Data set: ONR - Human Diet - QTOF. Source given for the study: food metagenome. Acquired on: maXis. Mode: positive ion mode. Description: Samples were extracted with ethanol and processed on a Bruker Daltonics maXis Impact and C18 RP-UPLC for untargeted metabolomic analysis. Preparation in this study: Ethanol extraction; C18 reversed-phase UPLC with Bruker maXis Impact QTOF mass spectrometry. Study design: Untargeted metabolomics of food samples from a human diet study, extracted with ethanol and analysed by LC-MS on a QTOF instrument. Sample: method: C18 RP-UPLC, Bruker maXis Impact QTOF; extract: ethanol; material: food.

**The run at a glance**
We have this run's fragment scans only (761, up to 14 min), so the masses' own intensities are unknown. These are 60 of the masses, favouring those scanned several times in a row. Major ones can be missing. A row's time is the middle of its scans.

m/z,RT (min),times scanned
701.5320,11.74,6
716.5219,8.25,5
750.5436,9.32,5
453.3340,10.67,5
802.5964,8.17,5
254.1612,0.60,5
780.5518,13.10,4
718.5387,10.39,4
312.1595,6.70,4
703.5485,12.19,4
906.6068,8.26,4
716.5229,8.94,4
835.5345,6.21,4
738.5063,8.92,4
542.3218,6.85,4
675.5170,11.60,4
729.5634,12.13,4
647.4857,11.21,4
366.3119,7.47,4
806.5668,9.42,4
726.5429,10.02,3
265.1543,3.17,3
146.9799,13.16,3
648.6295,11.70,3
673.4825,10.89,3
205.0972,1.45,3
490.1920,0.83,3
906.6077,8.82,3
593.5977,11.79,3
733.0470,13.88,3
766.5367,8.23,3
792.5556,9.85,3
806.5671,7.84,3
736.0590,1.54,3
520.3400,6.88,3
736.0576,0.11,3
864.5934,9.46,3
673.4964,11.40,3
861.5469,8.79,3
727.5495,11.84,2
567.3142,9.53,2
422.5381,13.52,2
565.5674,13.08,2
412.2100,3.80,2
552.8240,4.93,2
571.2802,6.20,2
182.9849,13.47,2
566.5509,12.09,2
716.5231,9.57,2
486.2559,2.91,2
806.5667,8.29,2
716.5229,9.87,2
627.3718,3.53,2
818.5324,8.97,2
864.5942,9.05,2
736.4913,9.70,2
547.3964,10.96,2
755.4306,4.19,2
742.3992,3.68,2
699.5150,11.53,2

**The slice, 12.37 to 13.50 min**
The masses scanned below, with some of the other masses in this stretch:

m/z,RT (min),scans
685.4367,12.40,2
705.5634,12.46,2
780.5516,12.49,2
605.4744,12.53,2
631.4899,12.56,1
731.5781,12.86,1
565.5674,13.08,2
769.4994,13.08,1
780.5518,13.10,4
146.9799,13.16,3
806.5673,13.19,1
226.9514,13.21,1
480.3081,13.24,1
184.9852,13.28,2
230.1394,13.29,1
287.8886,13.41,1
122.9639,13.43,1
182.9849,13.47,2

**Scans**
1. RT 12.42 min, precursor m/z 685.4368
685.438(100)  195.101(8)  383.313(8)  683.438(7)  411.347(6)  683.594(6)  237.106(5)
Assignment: Likely siloxane background ion. This scan alone may not settle the call.

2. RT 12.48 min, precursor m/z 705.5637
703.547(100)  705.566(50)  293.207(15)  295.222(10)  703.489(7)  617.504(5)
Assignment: Candidate ion formulas, none certain: C38H77N2O9+, score 0.33.

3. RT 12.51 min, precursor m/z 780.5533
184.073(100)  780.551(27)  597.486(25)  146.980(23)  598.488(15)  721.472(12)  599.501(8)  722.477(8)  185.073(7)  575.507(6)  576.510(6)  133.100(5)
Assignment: Best ion formula, uncertain: C42H80NNaO8P+. Likely class: Glycerophospholipids.
Peak assignments: m/z 599.501 C37H68NaO4+; m/z 780.551 C42H80NNaO8P+ precursor

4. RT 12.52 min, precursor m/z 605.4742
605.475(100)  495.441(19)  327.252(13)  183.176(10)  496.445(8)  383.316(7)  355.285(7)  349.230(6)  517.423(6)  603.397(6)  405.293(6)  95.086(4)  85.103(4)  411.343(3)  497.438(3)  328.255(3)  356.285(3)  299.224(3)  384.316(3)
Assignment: C35H66NaO6+; most likely C35H66O6 as [M+Na]+. No structure assigned. This scan alone may not settle the call.
Peak assignments: m/z 95.086 C7H11+; m/z 355.285 C21H39O4+; m/z 383.316 C23H43O4+; m/z 411.343 C23H48NaO4+; m/z 495.441 C31H59O4+; m/z 517.423 C31H58NaO4+ (C4H8O2 lost); m/z 605.475 C35H66NaO6+ precursor

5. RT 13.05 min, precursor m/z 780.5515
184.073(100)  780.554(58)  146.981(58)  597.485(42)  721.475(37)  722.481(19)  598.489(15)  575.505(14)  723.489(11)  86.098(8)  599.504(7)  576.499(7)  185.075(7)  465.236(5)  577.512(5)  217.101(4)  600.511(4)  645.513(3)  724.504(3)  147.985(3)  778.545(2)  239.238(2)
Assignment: Best ion formula, uncertain: C42H80NNaO8P+.
Peak assignments: m/z 146.981 C2H5NaO4P+; m/z 465.236 C23H39NaO6P+; m/z 575.505 C37H67O4+; m/z 576.499 C36H66NO4+; m/z 599.504 C39H67O4+; m/z 721.475 C39H71NaO8P+ (C3H9N lost); m/z 780.554 C42H80NNaO8P+ precursor

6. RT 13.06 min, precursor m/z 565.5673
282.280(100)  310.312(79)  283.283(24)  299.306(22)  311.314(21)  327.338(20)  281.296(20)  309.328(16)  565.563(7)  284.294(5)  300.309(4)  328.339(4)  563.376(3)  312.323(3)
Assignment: Best ion formula, uncertain: C36H73N2O2+. This spectrum alone may not be enough to confirm it.
Peak assignments: m/z 281.296 C18H37N2+; m/z 282.280 C18H36NO+; m/z 284.294 C18H38NO+; m/z 299.306 C18H39N2O+; m/z 327.338 C20H43N2O+; m/z 565.563 C36H73N2O2+ precursor
Possible structures for C36H72N2O2 [M+H]+ (probability): N-[2-(hexadecanoylamino)ethyl]octadecanamide, CCCCCCCCCCCCCCCCCC(=O)NCCNC(=O)CCCCCCCCCCCCCCC, p=11%; CCCCCCCCCCCCCCCC(=O)NCCN(CC)C(=O)CCCCCCCCCCCCCCC (in silico), p=5%; other, p=84%

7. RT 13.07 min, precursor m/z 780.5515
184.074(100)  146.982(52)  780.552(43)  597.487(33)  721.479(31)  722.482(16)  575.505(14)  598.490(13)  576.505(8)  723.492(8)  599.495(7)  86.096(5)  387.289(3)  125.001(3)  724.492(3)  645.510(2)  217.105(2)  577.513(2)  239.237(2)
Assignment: Best ion formula, uncertain: C42H80NNaO8P+. Likely class: Glycerophospholipids.
Peak assignments: m/z 86.096 C5H12N+; m/z 146.982 C2H5NaO4P+; m/z 575.505 C37H67O4+; m/z 721.479 C39H71NaO8P+ (C3H9N lost); m/z 723.492 C39H73NaO8P+ (C3H7N lost); m/z 780.552 C42H80NNaO8P+ precursor

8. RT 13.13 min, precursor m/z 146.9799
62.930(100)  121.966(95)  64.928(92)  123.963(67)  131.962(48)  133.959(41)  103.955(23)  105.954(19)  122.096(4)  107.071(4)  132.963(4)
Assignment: Likely inorganic or metal-containing ion.

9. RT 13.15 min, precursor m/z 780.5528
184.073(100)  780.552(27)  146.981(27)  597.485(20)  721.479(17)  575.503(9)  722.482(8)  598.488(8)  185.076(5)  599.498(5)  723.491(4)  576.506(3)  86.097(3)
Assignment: Best ion formula, uncertain: C42H80NNaO8P+. Likely class: Glycerophospholipids.
Peak assignments: m/z 146.981 C2H5NaO4P+; m/z 721.479 C39H71NaO8P+ (C3H9N lost); m/z 723.491 C39H73NaO8P+ (C3H7N lost); m/z 780.552 C42H80NNaO8P+ precursor

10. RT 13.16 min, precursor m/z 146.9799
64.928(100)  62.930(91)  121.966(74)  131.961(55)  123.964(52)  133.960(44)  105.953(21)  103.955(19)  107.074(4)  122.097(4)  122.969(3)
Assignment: Likely inorganic or metal-containing ion.

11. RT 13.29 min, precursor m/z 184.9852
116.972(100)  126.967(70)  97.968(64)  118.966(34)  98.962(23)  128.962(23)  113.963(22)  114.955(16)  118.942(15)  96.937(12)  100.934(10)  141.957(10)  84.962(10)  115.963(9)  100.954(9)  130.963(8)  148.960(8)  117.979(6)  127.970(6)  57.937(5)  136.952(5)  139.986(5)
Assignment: Likely inorganic or metal-containing ion.

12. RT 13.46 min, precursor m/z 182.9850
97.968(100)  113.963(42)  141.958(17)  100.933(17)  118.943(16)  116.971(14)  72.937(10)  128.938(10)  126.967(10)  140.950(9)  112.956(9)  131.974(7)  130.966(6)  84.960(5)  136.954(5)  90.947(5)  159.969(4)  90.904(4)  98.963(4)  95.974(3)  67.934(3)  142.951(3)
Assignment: Likely inorganic or metal-containing ion.

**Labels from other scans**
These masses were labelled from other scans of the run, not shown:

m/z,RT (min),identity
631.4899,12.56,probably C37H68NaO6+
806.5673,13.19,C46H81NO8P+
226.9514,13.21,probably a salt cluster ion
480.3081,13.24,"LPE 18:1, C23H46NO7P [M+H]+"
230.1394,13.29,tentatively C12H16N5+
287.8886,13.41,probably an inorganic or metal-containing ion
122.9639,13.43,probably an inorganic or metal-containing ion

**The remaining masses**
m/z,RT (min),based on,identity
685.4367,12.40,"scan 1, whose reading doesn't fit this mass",no label
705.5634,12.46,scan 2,no label
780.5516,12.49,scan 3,tentatively C42H80NNaO8P+
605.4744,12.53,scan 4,probably C35H66O6 [M+Na]+
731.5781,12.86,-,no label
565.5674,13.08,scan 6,tentatively C36H73N2O2+
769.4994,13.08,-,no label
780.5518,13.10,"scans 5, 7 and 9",tentatively C42H80NNaO8P+
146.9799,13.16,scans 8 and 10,probably an inorganic or metal-containing ion
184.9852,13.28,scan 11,probably an inorganic or metal-containing ion
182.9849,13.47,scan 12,probably an inorganic or metal-containing ion